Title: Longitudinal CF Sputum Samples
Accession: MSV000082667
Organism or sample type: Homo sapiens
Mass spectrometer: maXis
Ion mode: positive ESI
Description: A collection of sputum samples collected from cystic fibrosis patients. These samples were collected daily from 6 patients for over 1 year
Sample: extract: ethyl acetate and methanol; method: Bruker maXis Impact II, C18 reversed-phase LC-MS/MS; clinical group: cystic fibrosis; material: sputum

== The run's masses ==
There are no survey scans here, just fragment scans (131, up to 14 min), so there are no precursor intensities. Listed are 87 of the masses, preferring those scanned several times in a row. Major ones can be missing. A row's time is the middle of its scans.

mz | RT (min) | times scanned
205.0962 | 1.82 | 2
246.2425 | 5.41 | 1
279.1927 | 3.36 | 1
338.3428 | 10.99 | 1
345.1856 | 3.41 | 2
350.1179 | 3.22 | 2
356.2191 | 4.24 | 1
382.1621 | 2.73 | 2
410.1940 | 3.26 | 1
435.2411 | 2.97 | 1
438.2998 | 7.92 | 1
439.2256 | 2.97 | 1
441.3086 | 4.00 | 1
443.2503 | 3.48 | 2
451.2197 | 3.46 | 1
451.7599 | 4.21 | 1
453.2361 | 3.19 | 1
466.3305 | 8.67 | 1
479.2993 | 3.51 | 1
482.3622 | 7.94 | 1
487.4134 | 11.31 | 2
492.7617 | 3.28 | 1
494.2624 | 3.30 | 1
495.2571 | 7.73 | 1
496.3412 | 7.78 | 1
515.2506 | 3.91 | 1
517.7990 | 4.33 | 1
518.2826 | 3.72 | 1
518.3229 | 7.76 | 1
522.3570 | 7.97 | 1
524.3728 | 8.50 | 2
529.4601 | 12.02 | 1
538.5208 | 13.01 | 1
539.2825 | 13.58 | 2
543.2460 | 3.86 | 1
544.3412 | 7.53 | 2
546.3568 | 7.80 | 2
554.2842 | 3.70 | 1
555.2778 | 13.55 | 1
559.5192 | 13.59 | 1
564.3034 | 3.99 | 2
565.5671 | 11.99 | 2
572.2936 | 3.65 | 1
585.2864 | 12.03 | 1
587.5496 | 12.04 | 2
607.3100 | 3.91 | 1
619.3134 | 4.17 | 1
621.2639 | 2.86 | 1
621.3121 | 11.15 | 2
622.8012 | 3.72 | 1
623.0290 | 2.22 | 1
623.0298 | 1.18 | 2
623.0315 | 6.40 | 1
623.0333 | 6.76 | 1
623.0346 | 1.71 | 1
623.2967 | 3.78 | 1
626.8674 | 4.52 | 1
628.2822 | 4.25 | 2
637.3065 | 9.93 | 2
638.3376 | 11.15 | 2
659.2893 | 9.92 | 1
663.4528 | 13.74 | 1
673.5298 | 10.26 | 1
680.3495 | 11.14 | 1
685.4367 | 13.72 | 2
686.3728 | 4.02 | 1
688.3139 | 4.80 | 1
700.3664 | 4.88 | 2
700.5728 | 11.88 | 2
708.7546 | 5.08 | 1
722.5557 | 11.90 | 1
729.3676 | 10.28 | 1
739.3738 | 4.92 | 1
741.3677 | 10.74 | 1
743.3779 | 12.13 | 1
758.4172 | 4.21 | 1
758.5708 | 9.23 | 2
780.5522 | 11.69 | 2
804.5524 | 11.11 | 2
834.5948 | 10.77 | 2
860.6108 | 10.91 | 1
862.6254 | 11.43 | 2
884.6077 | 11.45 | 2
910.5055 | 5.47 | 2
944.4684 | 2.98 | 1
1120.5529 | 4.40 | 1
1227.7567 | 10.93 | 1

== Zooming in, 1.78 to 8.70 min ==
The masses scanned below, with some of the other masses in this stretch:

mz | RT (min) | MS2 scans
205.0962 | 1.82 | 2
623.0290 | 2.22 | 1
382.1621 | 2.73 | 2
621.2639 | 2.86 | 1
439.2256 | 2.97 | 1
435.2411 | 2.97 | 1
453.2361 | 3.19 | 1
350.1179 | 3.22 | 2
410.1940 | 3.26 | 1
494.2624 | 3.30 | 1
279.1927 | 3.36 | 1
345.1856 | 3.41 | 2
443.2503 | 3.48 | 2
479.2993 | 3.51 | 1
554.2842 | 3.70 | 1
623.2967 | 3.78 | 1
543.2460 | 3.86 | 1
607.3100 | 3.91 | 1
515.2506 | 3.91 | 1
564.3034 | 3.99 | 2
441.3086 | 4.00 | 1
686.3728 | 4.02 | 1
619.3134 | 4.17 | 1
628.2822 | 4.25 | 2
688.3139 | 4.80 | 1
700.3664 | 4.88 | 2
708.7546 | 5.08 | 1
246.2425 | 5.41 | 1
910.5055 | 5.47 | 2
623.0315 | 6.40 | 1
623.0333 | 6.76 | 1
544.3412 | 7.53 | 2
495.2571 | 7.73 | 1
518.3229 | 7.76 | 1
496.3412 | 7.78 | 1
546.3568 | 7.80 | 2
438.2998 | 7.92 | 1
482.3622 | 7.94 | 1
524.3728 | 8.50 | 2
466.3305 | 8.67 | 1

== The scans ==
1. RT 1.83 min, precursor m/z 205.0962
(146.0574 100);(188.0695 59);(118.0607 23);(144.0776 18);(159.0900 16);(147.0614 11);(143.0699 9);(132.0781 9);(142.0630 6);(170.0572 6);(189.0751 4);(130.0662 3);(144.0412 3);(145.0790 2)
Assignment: [M+H]+ of Tryptophan (C11H12N2O2); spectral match. NC(Cc1c[nH]c2ccccc12)C(=O)O. Class: Indoles and derivatives.
Fragment ions: 130.0662: C9H8N+ indolylmethyl (quinolinium) | 159.0900: C10H11N2+ tryptophan immonium | 188.0695: C11H10NO2+ (loss of NH3)

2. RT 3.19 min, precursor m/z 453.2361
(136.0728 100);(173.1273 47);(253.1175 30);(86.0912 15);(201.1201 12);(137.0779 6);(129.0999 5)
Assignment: [M+H]+ of C21H32N4O7; a weak lead is CC(C)CC(NC(=O)C(N)CO)C(=O)NC(Cc1ccc(O)cc1)C(=O)NC(C)C(=O)O or something close to it. (p = 0.53). Class: Polypeptides.
Ranked candidates for C21H32N4O7 [M+H]+: CC(C)CC(NC(=O)C(N)CO)C(=O)NC(Cc1ccc(O)cc1)C(=O)NC(C)C(=O)O, p=0.21 | CCC(C)C(NC(=O)C(N)CO)C(=O)NC(Cc1ccc(O)cc1)C(=O)NC(C)C(=O)O (in silico), p=0.05 | none of these, p=0.74
Fragment ions: 173.1273: C8H17N2O2+ | 253.1175: C12H17N2O4+

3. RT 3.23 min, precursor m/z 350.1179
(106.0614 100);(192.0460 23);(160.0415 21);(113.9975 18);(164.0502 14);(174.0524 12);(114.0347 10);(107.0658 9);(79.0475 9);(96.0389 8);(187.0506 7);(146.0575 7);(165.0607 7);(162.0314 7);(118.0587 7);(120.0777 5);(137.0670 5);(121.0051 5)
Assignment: Tentative: Ampicillin (C16H19N3O4S, [M+H]+), CC1(C)SC2C(NC(=O)C(N)c3ccccc3)C(=O)N2C1C(=O)O, or a close isomer. Belongs to Organoheterocyclic compounds / Lactams.
Fragment ions: 121.0051: C2H5N2O2S+ | 160.0415: C6H10NO2S+ (loss of C10H10N2O2) | 162.0314: C4H8N3O2S+ (loss of C12H12O2) | 187.0506: C10H7N2O2+ (loss of C6H13NO2S) | 192.0460: C10H10NOS+ (loss of C6H10N2O3)

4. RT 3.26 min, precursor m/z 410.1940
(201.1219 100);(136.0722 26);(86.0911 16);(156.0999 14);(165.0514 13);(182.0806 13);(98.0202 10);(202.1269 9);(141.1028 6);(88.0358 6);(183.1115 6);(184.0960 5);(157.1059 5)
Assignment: [M+H]+ of C19H27N3O7; a weak lead is Asp-Ile-Tyr, CCC(C)C(NC(=O)C(N)CC(=O)O)C(=O)NC(Cc1ccc(O)cc1)C(=O)O or something close to it. (p = 0.52). Class: Polypeptides.
Ranked candidates for C19H27N3O7 [M+H]+: Asp-Ile-Tyr, CCC(C)C(NC(=O)C(N)CC(=O)O)C(=O)NC(Cc1ccc(O)cc1)C(=O)O, p=0.31 | Asp-Leu-Tyr, CC(C)CC(NC(=O)C(N)CC(=O)O)C(=O)NC(Cc1ccc(O)cc1)C(=O)O, p=0.08 | none of these, p=0.61
Fragment ions: 136.0722: C3H10N3O3+ | 141.1028: C7H13N2O+ | 165.0514: C4H9N2O5+ | 182.0806: C9H12NO3+ | 183.1115: C9H15N2O2+ | 184.0960: C9H14NO3+ | 201.1219: C9H17N2O3+

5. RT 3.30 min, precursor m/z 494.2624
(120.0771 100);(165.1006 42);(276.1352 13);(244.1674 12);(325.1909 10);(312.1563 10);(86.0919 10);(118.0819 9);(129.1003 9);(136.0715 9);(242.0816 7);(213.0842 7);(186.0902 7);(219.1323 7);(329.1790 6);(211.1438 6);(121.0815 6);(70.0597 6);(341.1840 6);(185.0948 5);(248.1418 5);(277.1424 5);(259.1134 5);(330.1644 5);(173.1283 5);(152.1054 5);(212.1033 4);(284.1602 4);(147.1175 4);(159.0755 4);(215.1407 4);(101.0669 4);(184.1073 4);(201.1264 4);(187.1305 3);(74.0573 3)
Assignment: Best ion formula, uncertain: C23H36N5O7+. This scan alone may not settle the call. (p = 0.74).
Fragment ions: 120.0771: C3H10N3O2+ | 136.0715: C3H10N3O3+ | 147.1175: C11H15+ | 173.1283: C8H17N2O2+ | 185.0948: C13H13O+ | 186.0902: C12H12NO+ | 211.1438: C11H19N2O2+ | 212.1033: C9H14N3O3+ | 219.1323: C9H19N2O4+ | 242.0816: C14H12NO3+ | 248.1418: C18H18N+ | 259.1134: C19H15O+ | 277.1424: C16H21O4+ | 284.1602: C13H22N3O4+ | 325.1909: C20H25N2O2+ (loss of C3H11N3O5) | 329.1790: C14H25N4O5+ (loss of C9H11NO2) | 330.1644: C14H24N3O6+ (loss of C9H12N2O)

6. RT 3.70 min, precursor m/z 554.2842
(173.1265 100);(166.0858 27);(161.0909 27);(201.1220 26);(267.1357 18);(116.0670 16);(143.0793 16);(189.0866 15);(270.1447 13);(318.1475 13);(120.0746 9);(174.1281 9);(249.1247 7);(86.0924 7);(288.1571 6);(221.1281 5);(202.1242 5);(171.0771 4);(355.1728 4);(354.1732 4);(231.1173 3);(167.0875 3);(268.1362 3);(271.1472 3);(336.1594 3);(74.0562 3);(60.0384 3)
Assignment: Ion C25H40N5O9+, likely [M+H]+ of C25H39N5O9; structure open. (p = 0.88).
Ranked candidates for C25H39N5O9 [M+H]+: CC(C)CC(NC(=O)C(N)CO)C(=O)NC(CO)C(=O)NC(C(=O)NC(Cc1ccccc1)C(=O)O)C(C)O (in silico), p=0.07 | CCC(C)C(NC(=O)C(N)CO)C(=O)NC(CO)C(=O)NC(C(=O)NC(Cc1ccccc1)C(=O)O)C(C)O (in silico), p=0.04 | none of these, p=0.89
Fragment ions: 161.0909: C6H13N2O3+ | 166.0858: C9H12NO2+ | 171.0771: C7H11N2O3+ | 189.0866: C7H13N2O4+ | 201.1220: C9H17N2O3+ | 221.1281: C12H17N2O2+ | 270.1447: C12H20N3O4+ | 318.1475: C9H24N3O9+

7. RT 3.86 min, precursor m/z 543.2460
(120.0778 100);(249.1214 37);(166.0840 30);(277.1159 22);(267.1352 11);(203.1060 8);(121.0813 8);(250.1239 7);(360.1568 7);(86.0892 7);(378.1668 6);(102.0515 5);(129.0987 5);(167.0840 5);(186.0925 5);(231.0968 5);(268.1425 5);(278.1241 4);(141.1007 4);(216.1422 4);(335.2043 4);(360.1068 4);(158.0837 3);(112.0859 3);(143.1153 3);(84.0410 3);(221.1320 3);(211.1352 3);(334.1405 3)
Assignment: Ion C27H35N4O8+, likely [M+H]+ of C27H34N4O8; structure open. (p = 0.96).
Ranked candidates for C27H34N4O8 [M+H]+: CC(O)C(NC(=O)C(CCC(=O)O)NC(=O)C(N)Cc1ccccc1)C(=O)NC(Cc1ccccc1)C(=O)O (in silico), p=0.16 | none of these, p=0.84
Fragment ions: 167.0840: C13H11+ | 186.0925: C12H12NO+ | 203.1060: C13H15O2+ | 231.0968: C9H15N2O5+ | 249.1214: C13H17N2O3+ | 268.1425: C16H18N3O+ | 278.1241: C11H20NO7+

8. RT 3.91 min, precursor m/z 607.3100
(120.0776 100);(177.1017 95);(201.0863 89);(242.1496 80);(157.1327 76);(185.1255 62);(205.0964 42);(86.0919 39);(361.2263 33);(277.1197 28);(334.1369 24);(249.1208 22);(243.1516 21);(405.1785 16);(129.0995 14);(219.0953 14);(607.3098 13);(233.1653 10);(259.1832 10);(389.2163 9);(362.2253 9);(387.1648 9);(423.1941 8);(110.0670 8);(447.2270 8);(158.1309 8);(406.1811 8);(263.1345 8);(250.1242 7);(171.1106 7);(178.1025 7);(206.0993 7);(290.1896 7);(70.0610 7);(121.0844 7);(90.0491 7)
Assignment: Ion C28H43N6O9+, likely [M+H]+ of C28H42N6O9; structure open. (p = 0.80).
Ranked candidates for C28H42N6O9 [M+H]+: CC(C)CC(NC(=O)C(C)N)C(=O)NCC(=O)NC(Cc1ccccc1)C(=O)NC(CCC(=O)O)C(=O)NC(C)C(=O)O (in silico), p=0.11 | none of these, p=0.89
Fragment ions: 157.1327: C8H17N2O+ | 177.1017: C10H13N2O+ | 205.0964: C11H13N2O2+ | 233.1653: C14H21N2O+ | 242.1496: C11H20N3O3+ | 263.1345: C9H19N4O5+ | 290.1896: C21H24N+ | 361.2263: C24H29N2O+ | 362.2253: C16H32N3O6+ | 405.1785: C19H25N4O6+ | 607.3098: C28H43N6O9+ precursor

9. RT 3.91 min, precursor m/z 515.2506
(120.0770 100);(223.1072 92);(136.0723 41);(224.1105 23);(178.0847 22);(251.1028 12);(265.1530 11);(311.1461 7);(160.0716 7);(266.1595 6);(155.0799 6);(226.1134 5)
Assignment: Best ion formula, uncertain: C26H35N4O7+. (p = 0.66).
Ranked candidates for C26H34N4O7 [M+H]+: CC(C)C(NC(=O)C(Cc1ccccc1)NC(=O)C(Cc1ccc(O)cc1)NC(=O)C(N)CO)C(=O)O (in silico), p=0.08 | CC(C)C(NC(=O)C(Cc1ccc(O)cc1)NC(=O)C(N)CO)C(=O)NC(Cc1ccccc1)C(=O)O (in silico), p=0.04 | none of these, p=0.88
Fragment ions: 120.0770: C3H10N3O2+ | 136.0723: C3H10N3O3+ | 155.0799: C7H11N2O2+ | 160.0716: C5H10N3O3+ | 223.1072: C11H15N2O3+ | 251.1028: C12H15N2O4+ | 265.1530: C14H21N2O3+ | 266.1595: C11H24NO6+ | 311.1461: C16H23O6+

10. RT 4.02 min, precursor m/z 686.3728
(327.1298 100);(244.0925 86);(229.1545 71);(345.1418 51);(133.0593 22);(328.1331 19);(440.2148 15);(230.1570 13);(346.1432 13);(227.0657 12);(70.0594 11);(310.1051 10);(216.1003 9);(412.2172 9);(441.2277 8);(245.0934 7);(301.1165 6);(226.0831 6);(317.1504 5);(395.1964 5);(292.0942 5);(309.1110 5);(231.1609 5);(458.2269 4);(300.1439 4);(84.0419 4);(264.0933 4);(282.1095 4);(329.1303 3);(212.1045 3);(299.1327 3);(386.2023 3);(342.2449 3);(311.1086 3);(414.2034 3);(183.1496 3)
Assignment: Ion C30H52N7O11+, likely [M+H]+ of C30H51N7O11; structure open. (p = 0.79).
Fragment ions: 229.1545: C11H21N2O3+

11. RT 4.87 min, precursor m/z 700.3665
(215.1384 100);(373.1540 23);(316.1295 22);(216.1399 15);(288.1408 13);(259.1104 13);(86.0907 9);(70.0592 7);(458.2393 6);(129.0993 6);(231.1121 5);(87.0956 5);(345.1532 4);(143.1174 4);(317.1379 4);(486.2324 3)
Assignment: Best ion formula, uncertain: C34H50N7O9+. (p = 0.59).
Ranked candidates for C34H49N7O9 [M+H]+: CCC(C)C(NC(=O)CNC(=O)CNC(=O)C(Cc1ccccc1)NC(=O)C1CCC(=O)N1)C(=O)N1CCCC1C(=O)NC(C(=O)O)C(C)C (in silico), p=0.11 | CC(C)CC(NC(=O)CNC(=O)CNC(=O)C(Cc1ccccc1)NC(=O)C1CCC(=O)N1)C(=O)N1CCCC1C(=O)NC(C(=O)O)C(C)C (in silico), p=0.03 | none of these, p=0.86
Fragment ions: 215.1384: C10H19N2O3+ | 231.1121: C13H15N2O2+ | 259.1104: C19H15O+ | 373.1540: C23H21N2O3+

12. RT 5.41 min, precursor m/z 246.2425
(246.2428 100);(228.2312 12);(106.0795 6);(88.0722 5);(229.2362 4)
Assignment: Composition C14H32NO2+; not identified further.

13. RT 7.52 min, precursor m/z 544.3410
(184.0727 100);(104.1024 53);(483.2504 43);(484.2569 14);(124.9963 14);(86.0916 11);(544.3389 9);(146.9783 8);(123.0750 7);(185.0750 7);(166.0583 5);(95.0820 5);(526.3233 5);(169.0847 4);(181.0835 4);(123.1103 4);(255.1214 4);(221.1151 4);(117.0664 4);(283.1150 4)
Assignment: Composition C28H51NO7P+; not identified further. This scan alone may not settle the call.

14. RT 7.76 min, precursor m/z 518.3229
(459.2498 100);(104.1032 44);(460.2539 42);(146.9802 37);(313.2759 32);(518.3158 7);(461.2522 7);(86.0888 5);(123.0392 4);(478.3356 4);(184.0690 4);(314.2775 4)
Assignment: Probably LPC 16:0, C24H50NO7P, as [M+Na]+. (p = 0.86).
Fragment ions: 146.9802: C2H5NaO4P+ | 459.2498: C21H41NaO7P+ (loss of C3H9N) | 518.3158: C24H50NNaO7P+ precursor

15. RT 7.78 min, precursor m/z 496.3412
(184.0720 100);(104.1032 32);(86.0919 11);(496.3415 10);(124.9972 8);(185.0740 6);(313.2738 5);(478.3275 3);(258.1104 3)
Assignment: Appears at about the same time as scan 14, and the two masses fit one molecule, C24H50NO7P, as [M+Na]+ there and [M+H]+ here. LPC 16:0, C24H50NO7P, [M+H]+ (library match). Belongs to lysophosphatidylcholine.
Fragment ions: 184.0720: C5H15NO4P+ | 313.2738: C19H37O3+ (loss of C5H14NO4P) | 478.3275: C24H49NO6P+ (loss of H2O) | 496.3415: C24H51NO7P+ precursor

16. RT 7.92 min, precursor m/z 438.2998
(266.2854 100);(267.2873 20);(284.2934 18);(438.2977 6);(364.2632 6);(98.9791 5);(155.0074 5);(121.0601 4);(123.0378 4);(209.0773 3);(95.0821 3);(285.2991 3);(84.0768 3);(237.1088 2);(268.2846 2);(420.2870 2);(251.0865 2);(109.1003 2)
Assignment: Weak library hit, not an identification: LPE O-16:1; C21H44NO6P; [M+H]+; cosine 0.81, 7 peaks.

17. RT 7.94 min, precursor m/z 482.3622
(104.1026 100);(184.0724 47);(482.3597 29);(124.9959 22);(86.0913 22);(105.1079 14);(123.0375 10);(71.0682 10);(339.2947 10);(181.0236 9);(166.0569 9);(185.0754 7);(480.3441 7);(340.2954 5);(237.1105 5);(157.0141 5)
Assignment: Composition C24H53NO6P+; not identified further. This scan alone may not settle the call. Much of the strong signal is not assigned to this ion.

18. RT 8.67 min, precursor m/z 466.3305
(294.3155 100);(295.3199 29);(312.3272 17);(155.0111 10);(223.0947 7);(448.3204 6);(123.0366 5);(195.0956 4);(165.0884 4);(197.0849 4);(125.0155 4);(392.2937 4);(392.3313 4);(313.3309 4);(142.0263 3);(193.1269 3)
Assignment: Ion C23H49NO6P+, likely [M+H]+ of C23H48NO6P; structure open. (p = 0.97). Class: Glycerophospholipids.
Ranked candidates for C23H48NO6P [M+H]+: CCCCCCCCC=CCCCCCCCCNCCOP(=O)(O)OCC(O)CO (in silico), p=0.09 | none of these, p=0.91
Fragment ions: 294.3155: C20H40N+ (loss of C3H9O6P) | 312.3272: C20H42NO+ (loss of C3H7O5P) | 448.3204: C23H47NO5P+ (loss of H2O)

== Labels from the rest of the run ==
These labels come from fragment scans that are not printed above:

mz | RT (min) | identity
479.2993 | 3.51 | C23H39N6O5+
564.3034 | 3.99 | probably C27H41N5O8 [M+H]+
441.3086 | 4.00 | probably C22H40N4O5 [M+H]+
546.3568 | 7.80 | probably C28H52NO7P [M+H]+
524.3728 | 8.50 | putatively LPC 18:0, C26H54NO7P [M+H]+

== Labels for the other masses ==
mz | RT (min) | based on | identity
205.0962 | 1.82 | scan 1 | putatively Tryptophan, C11H12N2O2 [M+H]+
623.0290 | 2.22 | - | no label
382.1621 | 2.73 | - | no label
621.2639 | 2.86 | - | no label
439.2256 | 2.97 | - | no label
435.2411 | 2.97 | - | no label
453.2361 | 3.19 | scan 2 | tentatively CC(C)CC(NC(=O)C(N)CO)C(=O)NC(Cc1ccc(O)cc1)C(=O)NC(C)C(=O)O or an isomer, C21H32N4O7 [M+H]+
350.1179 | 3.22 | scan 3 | tentatively Ampicillin or an isomer, C16H19N3O4S [M+H]+
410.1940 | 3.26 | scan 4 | tentatively Asp-Ile-Tyr or an isomer, C19H27N3O7 [M+H]+
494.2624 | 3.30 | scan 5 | tentatively C23H36N5O7+
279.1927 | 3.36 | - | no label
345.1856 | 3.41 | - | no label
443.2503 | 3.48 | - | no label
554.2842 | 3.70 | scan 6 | probably C25H39N5O9 [M+H]+
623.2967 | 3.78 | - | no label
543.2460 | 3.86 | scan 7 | probably C27H34N4O8 [M+H]+
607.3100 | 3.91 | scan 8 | probably C28H42N6O9 [M+H]+
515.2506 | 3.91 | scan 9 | tentatively C26H35N4O7+
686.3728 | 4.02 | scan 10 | probably C30H51N7O11 [M+H]+
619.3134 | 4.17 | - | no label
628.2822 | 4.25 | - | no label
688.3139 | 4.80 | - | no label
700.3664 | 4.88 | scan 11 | tentatively C34H50N7O9+
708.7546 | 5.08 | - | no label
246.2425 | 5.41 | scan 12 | probably C14H32NO2+
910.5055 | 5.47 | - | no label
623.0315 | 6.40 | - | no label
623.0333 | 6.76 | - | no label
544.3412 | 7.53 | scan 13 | probably C28H51NO7P+
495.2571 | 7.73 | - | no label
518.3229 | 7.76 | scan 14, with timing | probably [M+Na]+ of the molecule that gives 496.3412 (putatively LPC 16:0)
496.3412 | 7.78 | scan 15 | putatively LPC 16:0, C24H50NO7P [M+H]+
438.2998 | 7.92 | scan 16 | no label
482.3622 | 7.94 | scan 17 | probably C24H53NO6P+ (the spectrum may be mixed)
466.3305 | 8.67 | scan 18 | probably C23H48NO6P [M+H]+

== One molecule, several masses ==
- At 7.78 min, 2 masses probably come from one molecule, putatively LPC 16:0 (C24H50NO7P): 496.3412 [M+H]+ and 518.3229 [M+Na]+.